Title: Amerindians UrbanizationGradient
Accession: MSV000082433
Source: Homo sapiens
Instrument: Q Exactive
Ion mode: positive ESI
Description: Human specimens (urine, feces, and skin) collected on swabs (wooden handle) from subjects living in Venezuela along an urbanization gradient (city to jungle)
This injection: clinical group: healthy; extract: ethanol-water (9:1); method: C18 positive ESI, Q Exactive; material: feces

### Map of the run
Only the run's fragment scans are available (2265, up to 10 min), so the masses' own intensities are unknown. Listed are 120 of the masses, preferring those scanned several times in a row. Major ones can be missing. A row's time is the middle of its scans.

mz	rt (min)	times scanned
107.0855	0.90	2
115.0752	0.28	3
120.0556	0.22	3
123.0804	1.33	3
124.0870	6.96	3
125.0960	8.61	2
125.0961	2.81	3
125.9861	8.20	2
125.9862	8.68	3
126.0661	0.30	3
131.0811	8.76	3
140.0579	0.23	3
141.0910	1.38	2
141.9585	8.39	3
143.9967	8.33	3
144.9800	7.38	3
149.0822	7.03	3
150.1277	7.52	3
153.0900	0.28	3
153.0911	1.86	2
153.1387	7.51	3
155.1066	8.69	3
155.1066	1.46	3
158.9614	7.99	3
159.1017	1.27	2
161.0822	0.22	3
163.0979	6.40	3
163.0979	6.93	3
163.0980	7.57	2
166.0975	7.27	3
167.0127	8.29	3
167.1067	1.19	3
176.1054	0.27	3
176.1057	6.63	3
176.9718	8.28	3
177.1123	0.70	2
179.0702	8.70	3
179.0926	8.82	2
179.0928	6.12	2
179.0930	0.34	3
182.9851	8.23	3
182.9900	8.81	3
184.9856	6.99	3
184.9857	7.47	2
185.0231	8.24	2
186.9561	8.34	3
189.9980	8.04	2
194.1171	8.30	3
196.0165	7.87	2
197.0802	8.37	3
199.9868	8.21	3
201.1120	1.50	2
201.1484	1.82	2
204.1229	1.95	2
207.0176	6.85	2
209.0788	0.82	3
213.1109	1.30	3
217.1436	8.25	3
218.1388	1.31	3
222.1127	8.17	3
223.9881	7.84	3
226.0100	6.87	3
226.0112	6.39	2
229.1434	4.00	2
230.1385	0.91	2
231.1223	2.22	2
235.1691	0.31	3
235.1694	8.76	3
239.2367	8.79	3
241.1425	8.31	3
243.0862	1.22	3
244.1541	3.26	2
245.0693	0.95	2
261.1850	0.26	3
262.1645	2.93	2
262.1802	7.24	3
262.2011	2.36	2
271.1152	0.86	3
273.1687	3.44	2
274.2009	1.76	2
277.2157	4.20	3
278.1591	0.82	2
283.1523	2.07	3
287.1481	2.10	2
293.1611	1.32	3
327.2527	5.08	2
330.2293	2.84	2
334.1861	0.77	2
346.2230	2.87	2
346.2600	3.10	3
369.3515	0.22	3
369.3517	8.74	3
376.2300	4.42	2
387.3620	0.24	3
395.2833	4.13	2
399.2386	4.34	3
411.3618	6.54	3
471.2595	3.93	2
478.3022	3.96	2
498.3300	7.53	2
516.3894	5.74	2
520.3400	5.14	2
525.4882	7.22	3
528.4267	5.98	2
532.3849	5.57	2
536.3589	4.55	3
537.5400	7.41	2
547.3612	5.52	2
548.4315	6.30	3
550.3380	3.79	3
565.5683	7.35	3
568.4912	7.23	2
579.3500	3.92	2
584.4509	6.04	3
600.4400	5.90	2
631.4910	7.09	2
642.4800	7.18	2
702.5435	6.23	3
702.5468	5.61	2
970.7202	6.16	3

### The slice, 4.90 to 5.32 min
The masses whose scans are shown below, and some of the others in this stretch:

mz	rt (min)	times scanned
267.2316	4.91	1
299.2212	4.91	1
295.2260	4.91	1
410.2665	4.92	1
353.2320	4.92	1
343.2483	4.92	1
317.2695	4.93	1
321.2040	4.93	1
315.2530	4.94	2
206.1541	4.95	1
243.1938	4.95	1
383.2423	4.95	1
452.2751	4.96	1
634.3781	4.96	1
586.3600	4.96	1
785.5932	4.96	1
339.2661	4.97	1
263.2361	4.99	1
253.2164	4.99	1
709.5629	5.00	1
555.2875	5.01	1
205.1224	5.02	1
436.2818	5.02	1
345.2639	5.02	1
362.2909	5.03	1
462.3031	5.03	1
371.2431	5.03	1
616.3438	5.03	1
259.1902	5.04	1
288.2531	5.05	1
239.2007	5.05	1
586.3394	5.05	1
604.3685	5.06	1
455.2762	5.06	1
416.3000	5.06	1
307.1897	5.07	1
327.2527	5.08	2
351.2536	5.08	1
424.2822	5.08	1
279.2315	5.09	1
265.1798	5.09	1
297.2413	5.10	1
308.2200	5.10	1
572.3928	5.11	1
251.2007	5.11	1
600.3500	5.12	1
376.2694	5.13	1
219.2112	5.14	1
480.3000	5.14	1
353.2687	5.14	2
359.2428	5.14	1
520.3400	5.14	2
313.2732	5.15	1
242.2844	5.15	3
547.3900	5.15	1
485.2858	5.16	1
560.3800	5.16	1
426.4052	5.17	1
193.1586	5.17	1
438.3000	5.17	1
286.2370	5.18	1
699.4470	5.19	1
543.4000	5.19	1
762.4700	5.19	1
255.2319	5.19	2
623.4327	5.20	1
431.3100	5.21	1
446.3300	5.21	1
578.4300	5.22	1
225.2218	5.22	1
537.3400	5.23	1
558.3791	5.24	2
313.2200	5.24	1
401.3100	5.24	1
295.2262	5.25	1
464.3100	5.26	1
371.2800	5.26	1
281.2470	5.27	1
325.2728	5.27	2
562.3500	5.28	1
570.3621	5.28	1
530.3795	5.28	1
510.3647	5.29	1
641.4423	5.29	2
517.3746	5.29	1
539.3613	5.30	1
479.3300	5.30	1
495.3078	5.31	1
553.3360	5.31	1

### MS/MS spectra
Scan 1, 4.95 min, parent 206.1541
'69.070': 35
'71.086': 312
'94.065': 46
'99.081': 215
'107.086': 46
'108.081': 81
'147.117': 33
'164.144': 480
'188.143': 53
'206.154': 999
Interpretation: Composition C13H20NO+; not identified further.
Fragment ions:
  206.154 = precursor
  188.143 = C13H18N+ (loss of H2O)
  164.144 = C11H18N+ (loss of C2H2O)
  147.117 = C11H15+ (loss of C2H5NO)
  108.081 = C7H10N+ (loss of C6H10O)
  107.086 = C8H11+ (loss of C5H9NO)
  99.081 = C6H11O+
  94.065 = C6H8N+
  71.086 = C5H11+
  69.070 = C5H9+

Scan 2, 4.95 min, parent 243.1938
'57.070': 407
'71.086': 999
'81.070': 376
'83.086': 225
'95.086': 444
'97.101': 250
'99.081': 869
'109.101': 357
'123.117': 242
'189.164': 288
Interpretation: C14H27O3+; most likely C14H26O3 as [M+H]+. No structure assigned.
Candidates for C14H26O3 [M+H]+, with the chance of each:
  41% 9-oxotetradecanoic acid, CCCCCC(=O)CCCCCCCC(=O)O
  59% none of these
Fragment ions:
  189.164 = C14H21+ (loss of 3 H2O)
  123.117 = C9H15+
  109.101 = C8H13+
  99.081 = C6H11O+
  97.101 = C7H13+
  95.086 = C7H11+
  83.086 = C6H11+
  81.070 = C6H9+
  71.086 = C5H11+
  57.070 = C4H9+

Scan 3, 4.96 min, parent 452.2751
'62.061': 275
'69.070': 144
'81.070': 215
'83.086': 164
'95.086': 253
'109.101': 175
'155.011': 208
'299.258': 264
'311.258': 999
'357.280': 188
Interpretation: Level 3: LPE 16:1 | C21H42NO7P | [M+H]+.
Fragment ions:
  311.258 = C19H35O3+
  299.258 = C18H35O3+
  155.011 = C3H8O5P+
  109.101 = C8H13+
  95.086 = C7H11+
  83.086 = C6H11+
  81.070 = C6H9+
  69.070 = C5H9+
  62.061 = C2H8NO+

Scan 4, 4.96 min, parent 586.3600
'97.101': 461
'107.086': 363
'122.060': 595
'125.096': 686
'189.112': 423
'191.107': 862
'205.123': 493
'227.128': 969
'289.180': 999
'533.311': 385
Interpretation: Ion formula probably C30H52NO10+. Another ion of the same compound would help confirm this.
Fragment ions:
  533.311 = C30H45O8+ (loss of 2 H2O + NH3)
  289.180 = C18H25O3+
  227.128 = C12H19O4+
  205.123 = C13H17O2+
  191.107 = C12H15O2+
  189.112 = C9H17O4+
  122.060 = C7H8NO+
  107.086 = C8H11+
  97.101 = C7H13+

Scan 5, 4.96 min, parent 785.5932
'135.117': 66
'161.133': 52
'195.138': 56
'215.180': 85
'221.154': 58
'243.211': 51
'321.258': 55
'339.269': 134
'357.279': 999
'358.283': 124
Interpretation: Composition C48H81O8+; not identified further. Class: Steroids and steroid derivatives.
Fragment ions:
  357.279 = C24H37O2+
  339.269 = C24H35O+
  321.258 = C24H33+
  243.211 = C18H27+
  221.154 = C14H21O2+
  215.180 = C16H23+
  195.138 = C12H19O2+
  161.133 = C12H17+
  135.117 = C10H15+

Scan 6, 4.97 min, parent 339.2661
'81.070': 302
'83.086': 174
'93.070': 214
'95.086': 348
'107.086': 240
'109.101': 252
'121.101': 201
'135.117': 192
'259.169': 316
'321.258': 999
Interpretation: Ion formula probably C24H35O+.
Fragment ions:
  321.258 = C24H33+ (loss of H2O)
  135.117 = C10H15+
  109.101 = C8H13+
  107.086 = C8H11+
  95.086 = C7H11+
  93.070 = C7H9+
  83.086 = C6H11+
  81.070 = C6H9+

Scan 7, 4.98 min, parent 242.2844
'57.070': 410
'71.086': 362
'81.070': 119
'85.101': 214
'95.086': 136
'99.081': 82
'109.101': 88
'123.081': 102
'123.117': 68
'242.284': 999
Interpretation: Composition C16H36N+; not identified further. A better scan would help confirm this.
Fragment ions:
  242.284 = precursor
  85.101 = C6H13+
  71.086 = C5H11+
  57.070 = C4H9+

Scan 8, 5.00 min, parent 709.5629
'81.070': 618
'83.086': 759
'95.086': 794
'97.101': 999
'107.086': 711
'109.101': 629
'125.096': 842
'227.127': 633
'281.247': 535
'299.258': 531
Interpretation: Candidate ion formulas, none certain: C42H77O8+ 0.55; C41H78N2O5P+ 0.12. Top candidate: [M+H]+ of C42H76O8. Assuming C42H77O8+: peaks explained: 299.258 C18H35O3+, 281.247 C18H33O2+, 227.127 C12H19O4+, 109.101 C8H13+, 107.086 C8H11+, 97.101 C7H13+, 95.086 C7H11+, 83.086 C6H11+, 81.070 C6H9+.

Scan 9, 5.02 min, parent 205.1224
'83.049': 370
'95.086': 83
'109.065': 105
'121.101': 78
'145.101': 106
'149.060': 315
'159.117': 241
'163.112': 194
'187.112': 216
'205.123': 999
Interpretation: Composition C13H17O2+; not identified further.
Fragment ions:
  205.123 = precursor
  187.112 = C13H15O+ (loss of H2O)
  163.112 = C11H15O+ (loss of C2H2O)
  159.117 = C12H15+ (loss of CH2O2)
  149.060 = C9H9O2+ (loss of C4H8)
  145.101 = C11H13+ (loss of C2H4O2)
  109.065 = C7H9O+ (loss of C6H8O)
  95.086 = C7H11+
  83.049 = C5H7O+

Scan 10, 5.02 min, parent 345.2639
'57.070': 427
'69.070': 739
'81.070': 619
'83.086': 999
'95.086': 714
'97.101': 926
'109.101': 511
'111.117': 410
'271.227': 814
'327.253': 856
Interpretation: C19H37O5+; most likely C19H36O5 as [M+H]+. No structure assigned.
Fragment ions:
  327.253 = C19H35O4+ (loss of H2O)
  271.227 = C16H31O3+ (loss of C3H6O2)
  111.117 = C8H15+
  109.101 = C8H13+
  97.101 = C7H13+
  95.086 = C7H11+
  83.086 = C6H11+
  81.070 = C6H9+
  69.070 = C5H9+
  57.070 = C4H9+

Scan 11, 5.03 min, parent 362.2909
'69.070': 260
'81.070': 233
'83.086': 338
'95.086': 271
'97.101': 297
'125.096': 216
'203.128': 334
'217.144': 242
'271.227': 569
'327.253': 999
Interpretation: Appears at about the same time as scan 10, and together they fit one molecule, C19H36O5, as [M+H]+ there and [M+NH4]+ here. A weak lead: MG 16:1;O, C19H36O5, [M+NH4]+.
Fragment ions:
  327.253 = C19H35O4+ (loss of H2O + NH3)
  271.227 = C16H31O3+ (loss of C3H9NO2)
  217.144 = C11H21O4+
  203.128 = C10H19O4+
  97.101 = C7H13+
  95.086 = C7H11+
  83.086 = C6H11+
  81.070 = C6H9+
  69.070 = C5H9+

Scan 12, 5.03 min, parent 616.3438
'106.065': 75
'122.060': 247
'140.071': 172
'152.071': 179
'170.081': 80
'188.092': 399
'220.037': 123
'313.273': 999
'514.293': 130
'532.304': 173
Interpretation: C27H55NO12P+; most likely C27H54NO12P as [M+H]+. No structure assigned. Class: Glycerophospholipids.
Candidates for C27H54NO12P [M+H]+, with the chance of each:
  24% CCCCCCCCCCCCCCCC(=O)OCC(O)COP(=O)(O)OCCNCC1(O)OCC(O)C(O)C1O
  9% CCCCCCCCCCCCCCCC(=O)OC(CO)COP(=O)(O)OCCNCC1(O)OCC(O)C(O)C1O
  67% none of these
Fragment ions:
  532.304 = C26H47NO8P+
  514.293 = C26H45NO7P+
  313.273 = C19H37O3+
  220.037 = C7H11NO5P+
  188.092 = C8H14NO4+
  170.081 = C8H12NO3+
  152.071 = C8H10NO2+
  140.071 = C7H10NO2+
  122.060 = C7H8NO+
  106.065 = C7H8N+

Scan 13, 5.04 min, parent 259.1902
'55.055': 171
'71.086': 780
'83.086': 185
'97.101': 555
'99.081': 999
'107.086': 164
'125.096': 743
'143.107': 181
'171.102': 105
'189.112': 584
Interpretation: C14H27O4+; most likely C14H26O4 as [M+H]+. No structure assigned. Class: Fatty Acyls.
Candidates for C14H26O4 [M+H]+, with the chance of each:
  34% 9-(3-methylbutoxy)-9-oxononanoic acid, CC(C)CCOC(=O)CCCCCCCC(=O)O
  14% 9-oxo-9-pentoxynonanoic acid, CCCCCOC(=O)CCCCCCCC(=O)O
  4% 8-hexanoyloxyoctanoic acid, CCCCCC(=O)OCCCCCCCC(=O)O (in silico)
  48% none of these
Fragment ions:
  189.112 = C9H17O4+ (loss of C5H10)
  171.102 = C9H15O3+ (loss of C5H12O)
  143.107 = C8H15O2+
  107.086 = C8H11+
  99.081 = C6H11O+
  97.101 = C7H13+
  83.086 = C6H11+
  71.086 = C5H11+
  55.055 = C4H7+

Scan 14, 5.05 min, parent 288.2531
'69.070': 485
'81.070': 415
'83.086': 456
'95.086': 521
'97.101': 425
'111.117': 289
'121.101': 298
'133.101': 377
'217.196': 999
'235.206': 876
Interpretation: C16H34NO3+; most likely C16H30O3 as [M+NH4]+. No structure assigned.
Fragment ions:
  235.206 = C16H27O+ (loss of 2 H2O + NH3)
  217.196 = C16H25+
  111.117 = C8H15+
  97.101 = C7H13+
  95.086 = C7H11+
  83.086 = C6H11+
  81.070 = C6H9+
  69.070 = C5H9+

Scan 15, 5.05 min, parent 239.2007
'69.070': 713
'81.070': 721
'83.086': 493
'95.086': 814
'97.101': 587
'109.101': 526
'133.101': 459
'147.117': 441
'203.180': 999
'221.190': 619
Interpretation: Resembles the [M+H-H2O]+ spectrum of 16-hydroxypalmitic acid (O=C(O)CCCCCCCCCCCCCCCO, m/z 255.2319); the precursor differs by -CH4. That gives C15H27O2+. Treat the relationship as a lead only.
Fragment ions:
  221.190 = C15H25O+ (loss of H2O)
  203.180 = C15H23+ (loss of 2 H2O)
  109.101 = C8H13+
  97.101 = C7H13+
  95.086 = C7H11+
  83.086 = C6H11+
  81.070 = C6H9+
  69.070 = C5H9+

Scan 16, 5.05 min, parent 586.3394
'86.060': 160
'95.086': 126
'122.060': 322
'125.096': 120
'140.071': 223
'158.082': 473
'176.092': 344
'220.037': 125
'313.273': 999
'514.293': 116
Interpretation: Ion formula probably C26H53NO11P+.
Fragment ions:
  514.293 = C26H45NO7P+
  313.273 = C19H37O3+
  220.037 = C7H11NO5P+
  176.092 = C7H14NO4+
  158.082 = C7H12NO3+
  140.071 = C7H10NO2+
  122.060 = C7H8NO+
  95.086 = C7H11+
  86.060 = C4H8NO+

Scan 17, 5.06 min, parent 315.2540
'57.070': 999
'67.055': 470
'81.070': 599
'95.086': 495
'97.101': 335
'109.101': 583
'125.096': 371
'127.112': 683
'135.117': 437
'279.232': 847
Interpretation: A weak lead: FA 18:1;O2, C18H34O4, [M+H]+.
Fragment ions:
  279.232 = C18H31O2+ (loss of 2 H2O)
  135.117 = C10H15+
  127.112 = C8H15O+
  109.101 = C8H13+
  97.101 = C7H13+
  95.086 = C7H11+
  81.070 = C6H9+
  67.055 = C5H7+
  57.070 = C4H9+

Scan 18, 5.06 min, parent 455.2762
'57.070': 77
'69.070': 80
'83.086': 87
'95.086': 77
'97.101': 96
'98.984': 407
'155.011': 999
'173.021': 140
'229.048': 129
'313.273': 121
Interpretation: C21H44O8P+; most likely C21H43O8P as [M+H]+. No structure assigned. Class: Glycerophospholipids.
Fragment ions:
  313.273 = C19H37O3+
  229.048 = C6H14O7P+
  173.021 = C3H10O6P+
  155.011 = C3H8O5P+
  98.984 = H4O4P+
  97.101 = C7H13+
  95.086 = C7H11+
  83.086 = C6H11+
  69.070 = C5H9+
  57.070 = C4H9+

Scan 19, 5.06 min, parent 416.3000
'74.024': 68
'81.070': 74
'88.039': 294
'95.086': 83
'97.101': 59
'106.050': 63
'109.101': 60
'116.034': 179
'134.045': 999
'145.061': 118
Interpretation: C22H42NO6+; most likely C22H41NO6 as [M+H]+. No structure assigned. Class: Carboxylic acids and derivatives.
Candidates for C22H41NO6 [M+H]+, with the chance of each:
  46% 2-(12-hydroxyoctadecanoylamino)butanedioic acid, CCCCCCC(O)CCCCCCCCCCC(=O)NC(CC(=O)O)C(=O)O
  3% 3-hydroxyoctadecanoyl aspartic acid, CCCCCCCCCCCCCCCC(O)CC(=O)NC(CC(=O)O)C(=O)O (in silico)
  51% none of these
Fragment ions:
  134.045 = C4H8NO4+
  116.034 = C4H6NO3+
  109.101 = C8H13+
  106.050 = C3H8NO3+
  97.101 = C7H13+
  95.086 = C7H11+
  88.039 = C3H6NO2+
  81.070 = C6H9+
  74.024 = C2H4NO2+

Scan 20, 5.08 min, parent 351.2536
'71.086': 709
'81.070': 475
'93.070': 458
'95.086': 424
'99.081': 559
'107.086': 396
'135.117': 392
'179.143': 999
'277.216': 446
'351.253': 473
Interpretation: Composition C21H35O4+; not identified further.
Fragment ions:
  351.253 = precursor
  277.216 = C18H29O2+ (loss of C3H6O2)
  179.143 = C12H19O+
  135.117 = C10H15+
  107.086 = C8H11+
  99.081 = C6H11O+
  95.086 = C7H11+
  93.070 = C7H9+
  81.070 = C6H9+
  71.086 = C5H11+

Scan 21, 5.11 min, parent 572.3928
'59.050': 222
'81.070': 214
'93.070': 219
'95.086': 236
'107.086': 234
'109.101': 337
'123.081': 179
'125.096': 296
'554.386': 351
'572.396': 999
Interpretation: The ion is best explained as C34H54NO6+.
Fragment ions:
  572.396 = precursor
  554.386 = C34H52NO5+ (loss of H2O)
  109.101 = C8H13+
  107.086 = C8H11+
  95.086 = C7H11+
  93.070 = C7H9+
  81.070 = C6H9+
  59.050 = C3H7O+

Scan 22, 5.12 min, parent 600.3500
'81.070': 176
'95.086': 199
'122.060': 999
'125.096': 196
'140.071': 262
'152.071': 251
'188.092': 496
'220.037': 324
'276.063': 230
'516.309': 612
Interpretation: Candidate ion formulas, none certain: C27H55NO11P+ 0.30. Small ions: 152.071 C8H10NO2+, 122.060 C7H8NO+, 95.086 C7H11+, 81.070 C6H9+.

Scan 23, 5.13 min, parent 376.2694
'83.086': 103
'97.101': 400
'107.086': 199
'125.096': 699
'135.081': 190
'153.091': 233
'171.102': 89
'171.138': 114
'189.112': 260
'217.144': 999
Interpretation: C19H38NO6+; most likely C19H34O6 as [M+NH4]+. No structure assigned.
Candidates for C19H34O6 [M+NH4]+, with the chance of each:
  17% CCOC(=O)CCCCCCCC(=O)OCCCCCCCC(=O)O (in silico)
  3% CCOC(=O)CCCCCCCOC(=O)CCCCCCCC(=O)O (in silico)
  80% none of these
Fragment ions:
  217.144 = C11H21O4+
  189.112 = C9H17O4+
  171.138 = C10H19O2+
  171.102 = C9H15O3+
  153.091 = C9H13O2+
  135.081 = C9H11O+
  107.086 = C8H11+
  97.101 = C7H13+
  83.086 = C6H11+

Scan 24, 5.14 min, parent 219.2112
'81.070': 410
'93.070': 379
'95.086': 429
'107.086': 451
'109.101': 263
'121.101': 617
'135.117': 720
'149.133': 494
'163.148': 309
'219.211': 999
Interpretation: Composition C16H27+; not identified further.
Fragment ions:
  219.211 = precursor
  163.148 = C12H19+ (loss of C4H8)
  149.133 = C11H17+ (loss of C5H10)
  135.117 = C10H15+ (loss of C6H12)
  109.101 = C8H13+
  107.086 = C8H11+
  95.086 = C7H11+
  93.070 = C7H9+
  81.070 = C6H9+

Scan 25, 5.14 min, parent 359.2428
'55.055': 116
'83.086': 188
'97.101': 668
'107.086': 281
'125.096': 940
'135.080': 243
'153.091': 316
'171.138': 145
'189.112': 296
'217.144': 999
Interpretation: Appears at about the same time as scan 23, and the two masses fit one molecule, C19H34O6, as [M+NH4]+ there and [M+H]+ here. The ion is then C19H35O6+.
Candidates for C19H34O6 [M+H]+, with the chance of each:
  15% CCOC(=O)CCCCCCCC(=O)OCCCCCCCC(=O)O (in silico)
  4% CCOC(=O)CCCCCCCOC(=O)CCCCCCCC(=O)O (in silico)
  81% none of these
Fragment ions:
  217.144 = C11H21O4+
  189.112 = C9H17O4+
  171.138 = C10H19O2+
  153.091 = C9H13O2+
  135.080 = C9H11O+
  107.086 = C8H11+
  97.101 = C7H13+
  83.086 = C6H11+
  55.055 = C4H7+

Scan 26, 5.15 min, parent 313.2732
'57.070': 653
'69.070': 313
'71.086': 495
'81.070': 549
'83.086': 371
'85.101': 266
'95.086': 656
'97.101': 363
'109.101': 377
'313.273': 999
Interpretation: Composition C19H37O3+; not identified further. Class: Glycerolipids.
Fragment ions:
  313.273 = precursor
  109.101 = C8H13+
  97.101 = C7H13+
  95.086 = C7H11+
  85.101 = C6H13+
  83.086 = C6H11+
  81.070 = C6H9+
  71.086 = C5H11+
  69.070 = C5H9+
  57.070 = C4H9+

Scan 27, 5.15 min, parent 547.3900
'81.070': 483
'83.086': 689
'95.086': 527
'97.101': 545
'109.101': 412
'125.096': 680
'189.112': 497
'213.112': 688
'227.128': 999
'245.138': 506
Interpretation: Small ions: 109.101 C8H13+, 97.101 C7H13+, 95.086 C7H11+, 83.086 C6H11+, 81.070 C6H9+.

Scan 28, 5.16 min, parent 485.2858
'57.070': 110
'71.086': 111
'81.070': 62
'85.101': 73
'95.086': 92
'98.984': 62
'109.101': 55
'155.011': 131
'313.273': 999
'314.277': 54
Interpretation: [M+H]+ of C22H45O9P. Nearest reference: LPG 16:0; the fit is partial. Class: lysophosphatidylglycerol.
Fragment ions:
  313.273 = C19H37O3+
  155.011 = C3H8O5P+
  109.101 = C8H13+

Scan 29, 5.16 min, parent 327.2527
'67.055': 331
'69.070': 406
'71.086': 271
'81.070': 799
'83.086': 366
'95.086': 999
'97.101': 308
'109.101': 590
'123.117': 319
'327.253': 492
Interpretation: Elutes with scan 11, and the two masses fit one molecule, C19H36O5, as [M+NH4]+ there and [M+H-H2O]+ here. That would make the ion C19H35O4+.
Fragment ions:
  327.253 = precursor
  123.117 = C9H15+
  109.101 = C8H13+
  97.101 = C7H13+
  95.086 = C7H11+
  83.086 = C6H11+
  81.070 = C6H9+
  71.086 = C5H11+
  69.070 = C5H9+
  67.055 = C5H7+

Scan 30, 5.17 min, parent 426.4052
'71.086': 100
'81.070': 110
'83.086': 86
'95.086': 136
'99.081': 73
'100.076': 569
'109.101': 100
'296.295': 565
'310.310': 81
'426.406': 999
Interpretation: C25H52N3O2+; most likely C25H51N3O2 as [M+H]+. No structure assigned.
Fragment ions:
  426.406 = precursor
  310.310 = C20H40NO+
  296.295 = C19H38NO+
  109.101 = C8H13+
  100.076 = C5H10NO+
  99.081 = C6H11O+
  95.086 = C7H11+
  83.086 = C6H11+
  81.070 = C6H9+
  71.086 = C5H11+

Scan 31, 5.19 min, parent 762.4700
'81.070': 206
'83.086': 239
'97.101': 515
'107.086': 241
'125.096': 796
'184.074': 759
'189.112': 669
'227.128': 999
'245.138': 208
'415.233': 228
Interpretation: Small ions: 107.086 C8H11+, 97.101 C7H13+, 83.086 C6H11+, 81.070 C6H9+.

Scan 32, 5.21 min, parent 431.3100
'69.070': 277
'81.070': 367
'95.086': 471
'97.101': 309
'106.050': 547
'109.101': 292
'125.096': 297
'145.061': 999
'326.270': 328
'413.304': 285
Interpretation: C22H43N2O6+; most likely C22H42N2O6 as [M+H]+. No structure assigned. Class: Carboxylic acids and derivatives.
Candidates for C22H42N2O6 [M+H]+, with the chance of each:
  11% N-3-hydroxy-13-methyl-hexadecanoyl glycyl-serine, CC(C)CCCCCCCCCCCC(O)CC(=O)NCC(=O)NC(CO)C(=O)O
  8% CCCCCCCCCCCCCCC(O)CC(=O)NCC(=O)NC(CO)C(=O)O (in silico)
  81% none of these
Fragment ions:
  326.270 = C19H36NO3+
  145.061 = C5H9N2O3+
  109.101 = C8H13+
  106.050 = C3H8NO3+
  97.101 = C7H13+
  95.086 = C7H11+
  81.070 = C6H9+
  69.070 = C5H9+

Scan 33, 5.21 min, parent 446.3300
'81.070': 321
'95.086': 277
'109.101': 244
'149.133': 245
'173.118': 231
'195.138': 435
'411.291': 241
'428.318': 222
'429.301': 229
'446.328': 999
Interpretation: Candidate ion formulas, none certain: C24H48NO4S+ 0.83. Top candidate: [M+H]+ of C24H47NO4S. Assuming C24H48NO4S+: peaks explained: 428.318 C24H46NO3S+, 195.138 C12H19O2+, 173.118 C9H17O3+, 149.133 C11H17+, 109.101 C8H13+, 95.086 C7H11+, 81.070 C6H9+. Losses from the precursor: H2O to 428.318.

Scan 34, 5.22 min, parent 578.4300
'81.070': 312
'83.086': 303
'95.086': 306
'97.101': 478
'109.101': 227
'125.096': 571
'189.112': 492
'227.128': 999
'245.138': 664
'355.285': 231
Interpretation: C30H60NO9+; most likely C30H56O9 as [M+NH4]+. No structure assigned. Class: Fatty Acyls.
Fragment ions:
  355.285 = C21H39O4+
  245.138 = C12H21O5+
  227.128 = C12H19O4+
  189.112 = C9H17O4+
  109.101 = C8H13+
  97.101 = C7H13+
  95.086 = C7H11+
  83.086 = C6H11+
  81.070 = C6H9+

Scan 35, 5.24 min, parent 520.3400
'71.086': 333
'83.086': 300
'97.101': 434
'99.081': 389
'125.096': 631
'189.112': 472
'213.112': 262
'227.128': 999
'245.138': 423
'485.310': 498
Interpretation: C26H51NO7P+; most likely C26H50NO7P as [M+H]+. No structure assigned. A better scan would help confirm this.
Fragment ions:
  227.128 = C12H19O4+
  213.112 = C11H17O4+
  189.112 = C9H17O4+
  99.081 = C6H11O+
  97.101 = C7H13+
  83.086 = C6H11+
  71.086 = C5H11+

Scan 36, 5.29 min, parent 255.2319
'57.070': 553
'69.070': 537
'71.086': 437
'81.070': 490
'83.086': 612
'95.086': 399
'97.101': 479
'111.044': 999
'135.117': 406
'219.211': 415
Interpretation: Composition C16H31O2+; not identified further. Class: Fatty Acyls.
Fragment ions:
  219.211 = C16H27+ (loss of 2 H2O)
  135.117 = C10H15+
  97.101 = C7H13+
  95.086 = C7H11+
  83.086 = C6H11+
  81.070 = C6H9+
  71.086 = C5H11+
  69.070 = C5H9+
  57.070 = C4H9+

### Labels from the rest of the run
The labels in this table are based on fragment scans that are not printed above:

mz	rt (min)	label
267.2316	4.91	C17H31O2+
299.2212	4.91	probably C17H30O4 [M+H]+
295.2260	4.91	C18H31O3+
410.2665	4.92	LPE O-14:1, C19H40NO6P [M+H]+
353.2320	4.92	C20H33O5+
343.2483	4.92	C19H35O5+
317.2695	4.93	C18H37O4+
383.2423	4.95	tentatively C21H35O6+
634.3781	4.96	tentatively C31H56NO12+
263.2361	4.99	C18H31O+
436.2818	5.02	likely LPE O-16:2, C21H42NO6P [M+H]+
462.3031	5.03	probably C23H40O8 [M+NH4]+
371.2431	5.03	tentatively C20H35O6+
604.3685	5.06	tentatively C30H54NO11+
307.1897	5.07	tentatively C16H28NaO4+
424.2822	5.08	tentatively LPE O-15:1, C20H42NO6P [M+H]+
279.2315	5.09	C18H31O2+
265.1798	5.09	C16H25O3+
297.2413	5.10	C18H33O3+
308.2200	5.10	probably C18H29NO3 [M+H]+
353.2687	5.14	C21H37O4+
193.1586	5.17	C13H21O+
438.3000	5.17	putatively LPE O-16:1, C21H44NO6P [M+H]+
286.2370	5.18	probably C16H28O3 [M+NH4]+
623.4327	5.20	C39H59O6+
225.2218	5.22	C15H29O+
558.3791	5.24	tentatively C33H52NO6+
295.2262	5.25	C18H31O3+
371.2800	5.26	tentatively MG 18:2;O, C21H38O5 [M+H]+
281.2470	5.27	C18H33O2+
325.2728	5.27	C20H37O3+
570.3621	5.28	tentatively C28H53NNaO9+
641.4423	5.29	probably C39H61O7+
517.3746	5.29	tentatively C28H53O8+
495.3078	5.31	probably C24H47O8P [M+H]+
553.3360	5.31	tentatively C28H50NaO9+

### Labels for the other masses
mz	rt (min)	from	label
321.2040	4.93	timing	probably [M+Na]+ of the molecule that gives 299.2212 (C17H30O4)
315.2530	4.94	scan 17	tentatively FA 18:1;O2, C18H34O4 [M+H]+
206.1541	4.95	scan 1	C13H20NO+
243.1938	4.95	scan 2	probably C14H26O3 [M+H]+
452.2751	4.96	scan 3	LPE 16:1, C21H42NO7P [M+H]+
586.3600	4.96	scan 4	tentatively C30H52NO10+
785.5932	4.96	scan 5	C48H81O8+
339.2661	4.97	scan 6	tentatively C24H35O+
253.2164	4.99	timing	probably [M+H-H2O]+ of the molecule that gives 288.2531 (C16H30O3)
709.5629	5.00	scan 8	unknown
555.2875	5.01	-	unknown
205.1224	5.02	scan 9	C13H17O2+
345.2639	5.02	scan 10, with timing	probably [M+H]+ of the molecule that gives 362.2909 (tentatively MG 16:1;O)
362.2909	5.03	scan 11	tentatively MG 16:1;O, C19H36O5 [M+NH4]+
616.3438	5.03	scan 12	probably C27H54NO12P [M+H]+
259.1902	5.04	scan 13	probably C14H26O4 [M+H]+
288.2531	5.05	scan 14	probably C16H30O3 [M+NH4]+
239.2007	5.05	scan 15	C15H27O2+
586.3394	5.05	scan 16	tentatively C26H53NO11P+
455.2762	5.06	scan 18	probably C21H43O8P [M+H]+
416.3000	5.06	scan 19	probably C22H41NO6 [M+H]+
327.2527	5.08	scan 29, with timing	probably [M+H-H2O]+ of the molecule that gives 362.2909 (tentatively MG 16:1;O)
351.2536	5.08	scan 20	C21H35O4+
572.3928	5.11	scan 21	C34H54NO6+
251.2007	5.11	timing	probably [M+H-H2O]+ of the molecule that gives 286.2370 (C16H28O3)
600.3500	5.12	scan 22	unknown
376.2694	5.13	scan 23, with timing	probably [M+NH4]+ of the molecule that gives 359.2428 (C19H34O6)
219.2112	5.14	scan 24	C16H27+
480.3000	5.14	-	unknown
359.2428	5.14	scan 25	probably C19H34O6 [M+H]+
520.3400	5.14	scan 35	probably C26H50NO7P [M+H]+
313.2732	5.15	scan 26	C19H37O3+
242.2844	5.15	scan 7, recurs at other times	probably C16H36N+ (perhaps background, or a peak's tail)
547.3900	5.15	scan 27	unknown
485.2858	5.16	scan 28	tentatively LPG 16:0 or an isomer, C22H45O9P [M+H]+
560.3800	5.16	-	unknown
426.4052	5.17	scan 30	probably C25H51N3O2 [M+H]+
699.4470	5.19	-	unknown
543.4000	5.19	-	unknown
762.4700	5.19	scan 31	unknown
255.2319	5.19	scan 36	C16H31O2+
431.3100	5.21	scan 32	probably C22H42N2O6 [M+H]+
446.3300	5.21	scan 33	unknown
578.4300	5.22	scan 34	probably C30H56O9 [M+NH4]+
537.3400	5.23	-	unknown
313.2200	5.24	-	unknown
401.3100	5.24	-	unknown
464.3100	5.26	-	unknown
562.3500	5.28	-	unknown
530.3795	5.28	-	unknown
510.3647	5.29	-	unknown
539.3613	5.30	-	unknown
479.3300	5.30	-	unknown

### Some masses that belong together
- At 4.91 min, 2 masses probably come from one molecule, C17H30O4: 299.2212 [M+H]+ and 321.2040 [M+Na]+.
- At 5.03 min, 3 masses probably come from one molecule, tentatively MG 16:1;O (C19H36O5): 362.2909 [M+NH4]+, 345.2639 [M+H]+ and 327.2527 [M+H-H2O]+.
- At 5.05 min, 2 masses probably come from one molecule, C16H30O3: 288.2531 [M+NH4]+ and 253.2164 [M+H-H2O]+.
- At 5.14 min, 2 masses probably come from one molecule, C19H34O6: 359.2428 [M+H]+ and 376.2694 [M+NH4]+.
- At 5.18 min, 2 masses probably come from one molecule, C16H28O3: 286.2370 [M+NH4]+ and 251.2007 [M+H-H2O]+.